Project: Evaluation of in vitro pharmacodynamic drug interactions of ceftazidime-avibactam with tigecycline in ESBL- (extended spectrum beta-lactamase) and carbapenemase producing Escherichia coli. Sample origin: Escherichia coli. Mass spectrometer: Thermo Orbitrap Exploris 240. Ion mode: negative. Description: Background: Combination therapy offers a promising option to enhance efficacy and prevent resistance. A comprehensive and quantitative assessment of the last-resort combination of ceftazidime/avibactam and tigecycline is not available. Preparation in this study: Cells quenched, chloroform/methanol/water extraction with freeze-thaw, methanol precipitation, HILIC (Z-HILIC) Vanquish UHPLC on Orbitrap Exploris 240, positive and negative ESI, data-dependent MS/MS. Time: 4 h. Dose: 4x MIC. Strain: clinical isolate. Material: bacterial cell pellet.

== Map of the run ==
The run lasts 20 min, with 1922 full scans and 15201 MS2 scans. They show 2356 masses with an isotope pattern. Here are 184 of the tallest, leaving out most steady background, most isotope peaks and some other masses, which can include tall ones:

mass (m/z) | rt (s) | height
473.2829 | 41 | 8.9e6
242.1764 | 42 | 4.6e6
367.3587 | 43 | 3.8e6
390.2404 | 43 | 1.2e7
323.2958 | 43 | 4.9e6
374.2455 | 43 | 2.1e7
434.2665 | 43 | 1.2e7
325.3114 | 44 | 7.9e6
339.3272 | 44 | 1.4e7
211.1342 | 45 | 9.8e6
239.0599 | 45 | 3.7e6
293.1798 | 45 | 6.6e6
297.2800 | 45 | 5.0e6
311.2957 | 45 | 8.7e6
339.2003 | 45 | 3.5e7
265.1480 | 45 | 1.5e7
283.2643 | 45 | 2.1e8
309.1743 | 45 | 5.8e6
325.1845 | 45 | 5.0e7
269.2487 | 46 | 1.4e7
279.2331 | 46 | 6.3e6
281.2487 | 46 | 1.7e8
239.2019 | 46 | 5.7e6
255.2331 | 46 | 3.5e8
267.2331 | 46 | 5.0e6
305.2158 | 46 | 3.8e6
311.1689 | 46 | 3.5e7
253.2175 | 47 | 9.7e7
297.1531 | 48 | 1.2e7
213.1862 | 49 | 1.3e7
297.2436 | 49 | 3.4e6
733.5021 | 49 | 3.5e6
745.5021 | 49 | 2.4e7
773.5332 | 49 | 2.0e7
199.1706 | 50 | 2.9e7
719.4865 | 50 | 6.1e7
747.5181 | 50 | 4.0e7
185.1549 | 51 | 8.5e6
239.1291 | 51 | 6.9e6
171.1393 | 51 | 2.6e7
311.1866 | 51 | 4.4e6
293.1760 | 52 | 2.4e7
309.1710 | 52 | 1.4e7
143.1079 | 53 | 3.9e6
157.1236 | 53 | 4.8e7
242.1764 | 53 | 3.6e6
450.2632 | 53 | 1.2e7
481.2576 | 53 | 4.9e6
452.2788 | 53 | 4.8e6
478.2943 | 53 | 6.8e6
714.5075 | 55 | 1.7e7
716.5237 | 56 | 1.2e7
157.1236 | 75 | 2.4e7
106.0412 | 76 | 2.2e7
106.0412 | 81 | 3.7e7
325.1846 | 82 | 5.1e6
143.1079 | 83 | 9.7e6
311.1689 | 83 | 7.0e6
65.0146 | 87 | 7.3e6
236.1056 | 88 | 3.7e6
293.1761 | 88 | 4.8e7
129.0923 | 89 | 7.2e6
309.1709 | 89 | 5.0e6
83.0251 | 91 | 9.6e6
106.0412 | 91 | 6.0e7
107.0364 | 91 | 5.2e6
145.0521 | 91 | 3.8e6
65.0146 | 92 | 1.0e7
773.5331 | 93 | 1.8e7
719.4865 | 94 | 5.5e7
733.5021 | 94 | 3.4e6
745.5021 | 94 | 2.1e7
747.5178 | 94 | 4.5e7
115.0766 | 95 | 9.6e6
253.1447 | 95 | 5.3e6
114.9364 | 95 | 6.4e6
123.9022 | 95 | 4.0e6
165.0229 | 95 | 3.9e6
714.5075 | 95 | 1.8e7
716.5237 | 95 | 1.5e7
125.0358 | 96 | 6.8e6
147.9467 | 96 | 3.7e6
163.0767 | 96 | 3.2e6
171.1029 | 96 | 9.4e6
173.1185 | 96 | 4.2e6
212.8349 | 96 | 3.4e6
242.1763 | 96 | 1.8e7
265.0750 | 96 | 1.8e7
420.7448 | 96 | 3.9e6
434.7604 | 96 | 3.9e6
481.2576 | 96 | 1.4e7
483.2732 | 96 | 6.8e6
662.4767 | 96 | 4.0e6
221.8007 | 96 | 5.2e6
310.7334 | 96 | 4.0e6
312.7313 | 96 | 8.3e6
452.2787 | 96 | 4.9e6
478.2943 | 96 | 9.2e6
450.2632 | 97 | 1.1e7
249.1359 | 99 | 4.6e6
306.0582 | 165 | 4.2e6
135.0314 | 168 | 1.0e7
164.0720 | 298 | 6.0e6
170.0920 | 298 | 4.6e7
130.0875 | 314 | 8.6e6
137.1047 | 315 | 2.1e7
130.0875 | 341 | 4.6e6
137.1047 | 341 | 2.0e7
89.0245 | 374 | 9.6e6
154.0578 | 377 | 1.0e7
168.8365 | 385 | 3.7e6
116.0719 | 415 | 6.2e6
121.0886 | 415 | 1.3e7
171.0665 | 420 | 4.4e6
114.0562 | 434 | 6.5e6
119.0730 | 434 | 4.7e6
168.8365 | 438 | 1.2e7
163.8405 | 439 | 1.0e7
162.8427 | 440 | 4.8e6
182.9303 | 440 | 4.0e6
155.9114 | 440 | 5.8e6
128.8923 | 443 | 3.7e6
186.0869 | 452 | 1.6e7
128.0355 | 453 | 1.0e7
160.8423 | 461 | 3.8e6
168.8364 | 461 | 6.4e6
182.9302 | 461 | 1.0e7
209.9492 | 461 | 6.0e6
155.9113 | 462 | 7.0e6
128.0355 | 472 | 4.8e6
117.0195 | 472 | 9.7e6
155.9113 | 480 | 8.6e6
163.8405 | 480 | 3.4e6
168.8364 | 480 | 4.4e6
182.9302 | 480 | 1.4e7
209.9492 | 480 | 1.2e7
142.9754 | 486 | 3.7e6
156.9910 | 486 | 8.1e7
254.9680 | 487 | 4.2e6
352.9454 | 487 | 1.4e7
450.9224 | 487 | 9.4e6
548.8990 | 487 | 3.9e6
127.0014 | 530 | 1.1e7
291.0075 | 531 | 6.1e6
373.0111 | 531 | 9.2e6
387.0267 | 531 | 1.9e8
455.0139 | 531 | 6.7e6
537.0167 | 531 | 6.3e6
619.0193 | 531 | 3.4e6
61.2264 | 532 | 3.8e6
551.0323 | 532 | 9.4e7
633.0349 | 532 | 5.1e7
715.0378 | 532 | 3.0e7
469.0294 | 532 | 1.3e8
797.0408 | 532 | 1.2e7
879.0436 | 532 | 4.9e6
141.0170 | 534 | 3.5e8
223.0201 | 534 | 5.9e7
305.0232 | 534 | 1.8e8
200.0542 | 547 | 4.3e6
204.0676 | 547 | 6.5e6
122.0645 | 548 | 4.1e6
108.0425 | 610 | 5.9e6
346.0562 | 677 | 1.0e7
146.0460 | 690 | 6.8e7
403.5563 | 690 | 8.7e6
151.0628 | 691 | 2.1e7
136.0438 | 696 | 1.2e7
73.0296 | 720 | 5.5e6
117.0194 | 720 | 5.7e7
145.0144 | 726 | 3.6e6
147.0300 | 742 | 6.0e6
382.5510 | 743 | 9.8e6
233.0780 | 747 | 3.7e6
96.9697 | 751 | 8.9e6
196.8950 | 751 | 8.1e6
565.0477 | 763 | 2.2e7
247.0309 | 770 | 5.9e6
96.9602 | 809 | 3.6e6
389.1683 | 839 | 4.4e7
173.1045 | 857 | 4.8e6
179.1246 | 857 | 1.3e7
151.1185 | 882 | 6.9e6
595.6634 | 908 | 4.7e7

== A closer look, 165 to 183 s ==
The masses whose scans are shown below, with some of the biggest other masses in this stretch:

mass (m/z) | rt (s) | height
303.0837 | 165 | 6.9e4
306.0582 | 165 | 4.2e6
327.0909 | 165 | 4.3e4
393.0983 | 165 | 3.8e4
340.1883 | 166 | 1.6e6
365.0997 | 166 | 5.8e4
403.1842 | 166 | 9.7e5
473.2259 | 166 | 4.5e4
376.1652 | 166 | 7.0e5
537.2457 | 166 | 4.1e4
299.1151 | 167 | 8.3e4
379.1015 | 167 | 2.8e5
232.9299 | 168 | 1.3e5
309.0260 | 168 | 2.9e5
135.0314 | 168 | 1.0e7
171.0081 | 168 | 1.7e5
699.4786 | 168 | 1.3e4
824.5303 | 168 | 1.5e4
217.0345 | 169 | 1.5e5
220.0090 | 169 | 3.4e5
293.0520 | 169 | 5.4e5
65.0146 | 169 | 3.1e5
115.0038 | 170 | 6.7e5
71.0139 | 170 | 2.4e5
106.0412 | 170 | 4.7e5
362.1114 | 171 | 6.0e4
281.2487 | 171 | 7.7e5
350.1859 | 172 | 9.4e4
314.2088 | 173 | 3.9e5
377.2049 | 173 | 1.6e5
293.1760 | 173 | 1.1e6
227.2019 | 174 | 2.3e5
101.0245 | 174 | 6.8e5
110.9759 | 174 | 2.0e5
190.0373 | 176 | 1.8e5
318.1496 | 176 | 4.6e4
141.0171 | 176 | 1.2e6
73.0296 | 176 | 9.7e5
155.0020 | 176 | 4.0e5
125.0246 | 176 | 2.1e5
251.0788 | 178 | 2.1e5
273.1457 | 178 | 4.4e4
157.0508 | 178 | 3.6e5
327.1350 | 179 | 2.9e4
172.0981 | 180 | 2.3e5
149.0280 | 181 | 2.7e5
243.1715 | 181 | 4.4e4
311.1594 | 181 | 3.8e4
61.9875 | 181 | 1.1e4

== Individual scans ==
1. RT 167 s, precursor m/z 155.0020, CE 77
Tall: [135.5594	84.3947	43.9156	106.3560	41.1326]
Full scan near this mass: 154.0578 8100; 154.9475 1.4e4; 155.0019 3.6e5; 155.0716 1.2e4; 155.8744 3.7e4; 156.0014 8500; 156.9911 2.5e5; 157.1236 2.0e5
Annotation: Best ion formula, uncertain: C3H7O5S-. This scan alone may not settle the call. Some main peaks are unassigned, so the spectrum may be mixed.

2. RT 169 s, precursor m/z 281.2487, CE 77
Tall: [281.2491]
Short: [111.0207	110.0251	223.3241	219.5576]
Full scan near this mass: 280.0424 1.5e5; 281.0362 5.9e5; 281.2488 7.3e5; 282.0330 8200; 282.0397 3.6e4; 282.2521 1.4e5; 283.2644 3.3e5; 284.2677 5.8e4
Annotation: Best ion formula, uncertain: C18H33O2-. May be an in-source fragment.

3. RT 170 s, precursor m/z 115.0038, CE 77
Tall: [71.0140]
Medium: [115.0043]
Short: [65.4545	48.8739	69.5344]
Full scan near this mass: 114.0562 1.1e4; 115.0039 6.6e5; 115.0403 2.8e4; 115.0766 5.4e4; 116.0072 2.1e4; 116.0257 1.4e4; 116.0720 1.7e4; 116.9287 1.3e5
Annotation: Likely formula C4H4O4 ([M-H]-, ion C4H3O4-). This scan alone may not settle the call.
Possible structures for C4H4O4 [M-H]- (probability):
Fumaric acid, O=C(O)C=CC(=O)O: 0.37
2-oxooxetane-3-carboxylic acid, O=C(O)C1COC1=O: 0.09
3-hydroxy-4-oxobut-2-enoic acid, O=CC(O)=CC(=O)O: 0.06
something else: 0.48
Annotated peaks:
115.0043: C4H3O4- precursor
71.0140: C3H3O2-

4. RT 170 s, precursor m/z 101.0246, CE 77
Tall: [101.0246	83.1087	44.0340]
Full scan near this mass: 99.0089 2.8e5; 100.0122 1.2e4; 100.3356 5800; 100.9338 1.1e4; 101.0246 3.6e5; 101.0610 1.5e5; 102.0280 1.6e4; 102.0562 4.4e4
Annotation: The ion is C4H5O3-. This scan alone may not settle the call.

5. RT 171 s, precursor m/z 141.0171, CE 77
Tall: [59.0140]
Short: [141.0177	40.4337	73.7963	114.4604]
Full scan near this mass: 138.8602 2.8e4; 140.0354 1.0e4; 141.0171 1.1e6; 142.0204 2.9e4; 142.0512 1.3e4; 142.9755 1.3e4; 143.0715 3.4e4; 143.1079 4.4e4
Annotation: Best ion formula, uncertain: C4H6NaO4-. Another ion of the same compound would help confirm this.
Annotated peaks:
141.0177: C4H6NaO4- precursor
59.0140: C2H3O2-

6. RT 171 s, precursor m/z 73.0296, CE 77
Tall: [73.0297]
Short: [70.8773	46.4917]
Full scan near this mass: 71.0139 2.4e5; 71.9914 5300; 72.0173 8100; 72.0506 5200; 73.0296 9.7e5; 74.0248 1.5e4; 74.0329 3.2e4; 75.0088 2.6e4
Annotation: The ion is C3H5O2-. This scan alone may not settle the call.

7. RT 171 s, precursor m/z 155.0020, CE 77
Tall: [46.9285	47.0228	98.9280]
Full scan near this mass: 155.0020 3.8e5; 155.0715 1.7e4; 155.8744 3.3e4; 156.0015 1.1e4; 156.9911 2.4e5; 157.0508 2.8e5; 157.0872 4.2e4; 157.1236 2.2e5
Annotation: Best ion formula, uncertain: C3H7O5S-. Another ion of the same compound would help confirm this. Some main peaks are unassigned, so the spectrum may be mixed.

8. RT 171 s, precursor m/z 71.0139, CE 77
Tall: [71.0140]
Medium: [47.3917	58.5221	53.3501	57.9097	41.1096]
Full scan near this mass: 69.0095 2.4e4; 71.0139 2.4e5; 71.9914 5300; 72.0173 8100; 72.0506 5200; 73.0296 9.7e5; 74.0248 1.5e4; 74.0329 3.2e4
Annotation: Comes out with scan 3, whose fragments include this mass, so it may be a piece formed before the scan. Without that clue: The ion is C3H3O2-. May be an in-source fragment.

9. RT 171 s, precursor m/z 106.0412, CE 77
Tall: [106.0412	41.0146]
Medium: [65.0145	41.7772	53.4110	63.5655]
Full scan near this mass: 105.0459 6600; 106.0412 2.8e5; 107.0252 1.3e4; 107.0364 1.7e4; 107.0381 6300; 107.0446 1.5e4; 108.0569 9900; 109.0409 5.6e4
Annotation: Likely formula C5H5N3 ([M-H]-, ion C5H4N3-).
Possible structures for C5H5N3 [M-H]- (probability):
5-ethynyl-1H-imidazol-2-amine, C#Cc1cnc(N)[nH]1: 0.11
CC(CC#N)=NC#N (in silico): 0.04
something else: 0.85
Annotated peaks:
106.0412: C5H4N3- precursor
65.0145: C3HN2-

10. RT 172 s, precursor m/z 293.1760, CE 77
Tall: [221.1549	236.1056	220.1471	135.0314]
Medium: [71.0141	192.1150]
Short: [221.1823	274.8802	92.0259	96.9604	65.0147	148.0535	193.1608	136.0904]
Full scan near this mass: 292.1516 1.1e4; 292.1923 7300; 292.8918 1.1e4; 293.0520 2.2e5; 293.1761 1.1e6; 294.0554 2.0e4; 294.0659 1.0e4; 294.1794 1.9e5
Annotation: Tentatively CC(C)(C)C1=CC(O)(CCC(=O)O)C=C(C(C)(C)C)C1=O (C17H26O4, [M-H]-).
Possible structures for C17H26O4 [M-H]- (probability):
CC(C)(C)C1=CC(O)(CCC(=O)O)C=C(C(C)(C)C)C1=O: 0.54
2-(3,5-ditert-butyl-4-hydroxyphenoxy)propanoic acid, CC(Oc1cc(C(C)(C)C)c(O)c(C(C)(C)C)c1)C(=O)O: 0.14
something else: 0.32
Annotated peaks:
236.1056: C13H16O4-•
221.1549: C14H21O2-
220.1471: C14H20O2-•
71.0141: C3H3O2-

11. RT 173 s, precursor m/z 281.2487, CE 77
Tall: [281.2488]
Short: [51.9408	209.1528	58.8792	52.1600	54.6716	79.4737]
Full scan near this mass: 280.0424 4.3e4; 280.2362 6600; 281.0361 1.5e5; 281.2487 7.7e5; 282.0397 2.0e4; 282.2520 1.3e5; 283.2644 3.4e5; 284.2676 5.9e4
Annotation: The ion is C18H33O2-. This scan alone may not settle the call.

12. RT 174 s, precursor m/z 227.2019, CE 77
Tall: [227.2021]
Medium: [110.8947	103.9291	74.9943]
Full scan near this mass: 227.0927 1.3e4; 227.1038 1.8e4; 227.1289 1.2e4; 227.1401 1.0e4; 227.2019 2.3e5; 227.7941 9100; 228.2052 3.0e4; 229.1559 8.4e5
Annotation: The ion is C14H27O2-.

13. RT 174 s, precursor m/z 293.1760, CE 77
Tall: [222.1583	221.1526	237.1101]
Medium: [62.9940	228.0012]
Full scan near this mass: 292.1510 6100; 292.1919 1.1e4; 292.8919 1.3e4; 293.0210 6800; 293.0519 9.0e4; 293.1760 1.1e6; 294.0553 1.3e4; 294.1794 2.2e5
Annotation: Likely formula C17H26O4 ([M-H]-, ion C17H25O4-). Some main peaks are unassigned, so the spectrum may be mixed.

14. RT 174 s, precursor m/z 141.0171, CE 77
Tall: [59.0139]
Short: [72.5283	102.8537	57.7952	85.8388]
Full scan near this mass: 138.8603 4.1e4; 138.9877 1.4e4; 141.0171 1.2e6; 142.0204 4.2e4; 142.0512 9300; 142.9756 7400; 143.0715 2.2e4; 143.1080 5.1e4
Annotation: Best ion formula, uncertain: C4H6NaO4-. Another ion of the same compound would help confirm this.
Annotated peaks:
59.0139: C2H3O2-

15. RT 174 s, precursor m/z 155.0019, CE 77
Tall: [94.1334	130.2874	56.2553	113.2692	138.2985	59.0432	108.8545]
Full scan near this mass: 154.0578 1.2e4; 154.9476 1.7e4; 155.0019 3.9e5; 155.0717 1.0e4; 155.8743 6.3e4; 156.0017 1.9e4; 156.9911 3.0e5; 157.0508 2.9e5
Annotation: Best ion formula, uncertain: C3H7O5S-. Another ion of the same compound would help confirm this. Some main peaks are unassigned, so the spectrum may be mixed.

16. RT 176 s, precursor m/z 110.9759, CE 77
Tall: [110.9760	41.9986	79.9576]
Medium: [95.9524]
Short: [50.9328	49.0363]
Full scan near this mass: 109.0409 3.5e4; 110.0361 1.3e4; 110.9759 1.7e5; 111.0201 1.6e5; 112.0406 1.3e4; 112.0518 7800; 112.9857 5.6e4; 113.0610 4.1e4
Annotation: The ion is CH3O4S-.

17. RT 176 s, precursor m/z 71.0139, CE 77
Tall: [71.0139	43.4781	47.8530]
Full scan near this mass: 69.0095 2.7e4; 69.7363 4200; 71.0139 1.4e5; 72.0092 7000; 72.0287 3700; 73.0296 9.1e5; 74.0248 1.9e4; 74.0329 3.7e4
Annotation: Comes out with scan 3, whose fragments include this mass, so it may be a piece broken off in the ion source. Going by this scan only: The ion is C3H3O2-. May be an in-source fragment.

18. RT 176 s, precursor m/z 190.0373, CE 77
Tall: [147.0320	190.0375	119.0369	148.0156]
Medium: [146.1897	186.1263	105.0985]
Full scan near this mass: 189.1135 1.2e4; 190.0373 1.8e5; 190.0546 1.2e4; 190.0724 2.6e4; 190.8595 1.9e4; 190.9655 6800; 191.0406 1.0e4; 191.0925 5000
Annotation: Likely formula C7H5N5O2 ([M-H]-, ion C7H4N5O2-).
Possible structures for C7H5N5O2 [M-H]- (probability):
2-amino-4-oxo-1H-pteridine-6-carbaldehyde, Nc1nc(=O)c2nc(C=O)cnc2[nH]1: 0.35
7-amino-8H-pyrazino[2,3-e][1,3]diazepine-5,9-dione, Nc1nc(=O)c2nccnc2c(=O)[nH]1: 0.09
ADG, NC(=O)C1=C2C(=O)N=C(N)N=C2N=C1: 0.04
2-amino-7-methylpteridine-4,6-dione, CC1=NC2=NC(N)=NC(=O)C2=NC1=O: 0.04
something else: 0.48
Annotated peaks:
190.0375: C7H4N5O2- precursor
119.0369: C5H3N4-

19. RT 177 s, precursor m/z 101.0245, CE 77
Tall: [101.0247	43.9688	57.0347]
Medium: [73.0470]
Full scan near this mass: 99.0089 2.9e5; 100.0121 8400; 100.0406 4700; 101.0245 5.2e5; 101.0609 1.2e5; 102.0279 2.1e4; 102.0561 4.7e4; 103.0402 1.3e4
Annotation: Likely formula C4H6O3 ([M-H]-, ion C4H5O3-).

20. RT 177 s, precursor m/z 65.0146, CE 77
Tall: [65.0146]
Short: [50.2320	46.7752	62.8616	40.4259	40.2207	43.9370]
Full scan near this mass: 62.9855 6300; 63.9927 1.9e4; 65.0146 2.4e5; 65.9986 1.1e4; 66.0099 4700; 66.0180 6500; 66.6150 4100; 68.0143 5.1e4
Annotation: The ion is C3HN2-. This scan alone may not settle the call.

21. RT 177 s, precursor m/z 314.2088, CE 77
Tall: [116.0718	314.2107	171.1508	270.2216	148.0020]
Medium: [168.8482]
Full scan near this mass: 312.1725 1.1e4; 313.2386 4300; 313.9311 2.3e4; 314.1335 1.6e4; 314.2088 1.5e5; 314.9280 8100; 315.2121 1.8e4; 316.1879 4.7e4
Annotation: Likely formula C15H29N3O4 ([M-H]-, ion C15H28N3O4-).
Possible structures for C15H29N3O4 [M-H]- (probability):
CC(C)C(N)C(=O)NC(C(=O)NC(C(=O)O)C(C)C)C(C)C: 0.37
CC(C)C(N)C(=O)N(C(=O)C(N)C(C)C)C(C(=O)O)C(C)C: 0.04
something else: 0.59
Annotated peaks:
314.2107: C15H28N3O4- precursor
171.1508: C9H19N2O-
116.0718: C5H10NO2-

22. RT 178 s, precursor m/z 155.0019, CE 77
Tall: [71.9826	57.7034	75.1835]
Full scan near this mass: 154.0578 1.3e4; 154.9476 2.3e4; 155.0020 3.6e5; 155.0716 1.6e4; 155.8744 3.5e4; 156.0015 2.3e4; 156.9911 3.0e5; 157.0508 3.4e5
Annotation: Best ion formula, uncertain: C3H7O5S-. Another ion of the same compound would help confirm this. Some main peaks are unassigned, so the spectrum may be mixed.

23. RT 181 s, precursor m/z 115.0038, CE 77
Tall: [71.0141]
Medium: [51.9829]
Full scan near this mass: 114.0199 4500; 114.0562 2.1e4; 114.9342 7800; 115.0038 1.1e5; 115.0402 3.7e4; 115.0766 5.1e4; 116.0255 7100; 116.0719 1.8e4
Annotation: Likely formula C4H4O4 ([M-H]-, ion C4H3O4-). This scan alone may not settle the call.
Possible structures for C4H4O4 [M-H]- (probability):
Fumaric acid, O=C(O)C=CC(=O)O: 0.43
2-methyl-3-oxooxirane-2-carboxylic acid, CC1(C(=O)O)OC1=O: 0.05
3-hydroxy-4-oxobut-2-enoic acid, O=CC(O)=CC(=O)O: 0.05
something else: 0.47
Annotated peaks:
71.0141: C3H3O2-

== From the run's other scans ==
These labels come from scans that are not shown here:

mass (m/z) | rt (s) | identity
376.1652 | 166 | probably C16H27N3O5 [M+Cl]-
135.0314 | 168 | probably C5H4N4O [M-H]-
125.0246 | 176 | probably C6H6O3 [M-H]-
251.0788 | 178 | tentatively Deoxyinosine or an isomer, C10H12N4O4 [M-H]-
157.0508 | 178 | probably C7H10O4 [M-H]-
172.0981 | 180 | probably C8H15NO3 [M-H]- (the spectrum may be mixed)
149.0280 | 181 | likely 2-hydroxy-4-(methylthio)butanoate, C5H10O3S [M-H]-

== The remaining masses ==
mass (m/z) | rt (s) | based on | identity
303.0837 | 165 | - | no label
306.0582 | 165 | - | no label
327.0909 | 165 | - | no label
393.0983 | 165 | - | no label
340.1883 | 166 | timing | probably [M-H]- of the molecule that gives 376.1652 (C16H27N3O5)
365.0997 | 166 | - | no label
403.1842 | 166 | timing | probably [M+NO3]- of the molecule that gives 376.1652 (C16H27N3O5)
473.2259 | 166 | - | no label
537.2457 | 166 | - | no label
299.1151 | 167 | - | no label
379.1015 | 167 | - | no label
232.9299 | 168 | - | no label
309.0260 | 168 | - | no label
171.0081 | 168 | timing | probably [M+Cl]- of the molecule that gives 135.0314 (C5H4N4O)
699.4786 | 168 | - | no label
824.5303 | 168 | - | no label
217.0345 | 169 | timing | probably [M-H+CH3COONa]- of the molecule that gives 135.0314 (C5H4N4O)
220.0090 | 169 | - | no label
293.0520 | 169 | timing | probably [2M+Na-2H]- of the molecule that gives 135.0314 (C5H4N4O)
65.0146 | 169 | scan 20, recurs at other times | probably C3HN2- (perhaps background, or a peak's tail)
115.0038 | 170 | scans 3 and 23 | probably C4H4O4 [M-H]-
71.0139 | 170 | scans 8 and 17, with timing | C3H3O2-, probably an in-source fragment of the molecule that gives 115.0038 (C4H4O4)
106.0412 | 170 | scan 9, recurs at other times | probably C5H5N3 [M-H]- (perhaps background, or a peak's tail)
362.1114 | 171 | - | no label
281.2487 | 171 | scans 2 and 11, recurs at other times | tentatively C18H33O2- (perhaps background, or a peak's tail)
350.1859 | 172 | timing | probably [M+Cl]- of the molecule that gives 314.2088 (C15H29N3O4)
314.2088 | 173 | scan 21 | probably C15H29N3O4 [M-H]-
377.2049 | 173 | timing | probably [M+NO3]- of the molecule that gives 314.2088 (C15H29N3O4)
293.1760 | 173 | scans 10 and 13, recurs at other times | tentatively CC(C)(C)C1=CC(O)(CCC(=O)O)C=C(C(C)(C)C)C1=O, C17H26O4 [M-H]-, usually a lab contaminant (perhaps background, or a peak's tail)
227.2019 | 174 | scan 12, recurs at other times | probably C14H27O2- (perhaps background, or a peak's tail)
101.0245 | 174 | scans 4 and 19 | probably C4H6O3 [M-H]-
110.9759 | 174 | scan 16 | probably CH3O4S-
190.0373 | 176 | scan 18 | probably C7H5N5O2 [M-H]-
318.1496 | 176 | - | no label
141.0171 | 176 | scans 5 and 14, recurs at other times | tentatively C4H6NaO4- (perhaps background, or a peak's tail)
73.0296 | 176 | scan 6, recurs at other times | probably C3H5O2- (perhaps background, or a peak's tail)
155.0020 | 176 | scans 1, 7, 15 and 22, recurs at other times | tentatively C3H7O5S- (the spectrum may be mixed) (perhaps background, or a peak's tail)
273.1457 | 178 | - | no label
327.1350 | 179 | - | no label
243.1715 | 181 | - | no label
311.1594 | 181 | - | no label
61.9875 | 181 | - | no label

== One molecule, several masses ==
- At 166 s, 3 masses probably come from one molecule, C16H27N3O5: 376.1652 [M+Cl]-, 340.1883 [M-H]- and 403.1842 [M+NO3]-.
- At 168 s, 4 masses probably come from one molecule, C5H4N4O: 135.0314 [M-H]-, 171.0081 [M+Cl]-, 217.0345 [M-H+CH3COONa]- and 293.0520 [2M+Na-2H]-.
- At 170 s, 2 masses probably come from one molecule, C4H4O4: 115.0038 [M-H]- and 71.0139 fragment.
- At 173 s, 3 masses probably come from one molecule, C15H29N3O4: 314.2088 [M-H]-, 350.1859 [M+Cl]- and 377.2049 [M+NO3]-.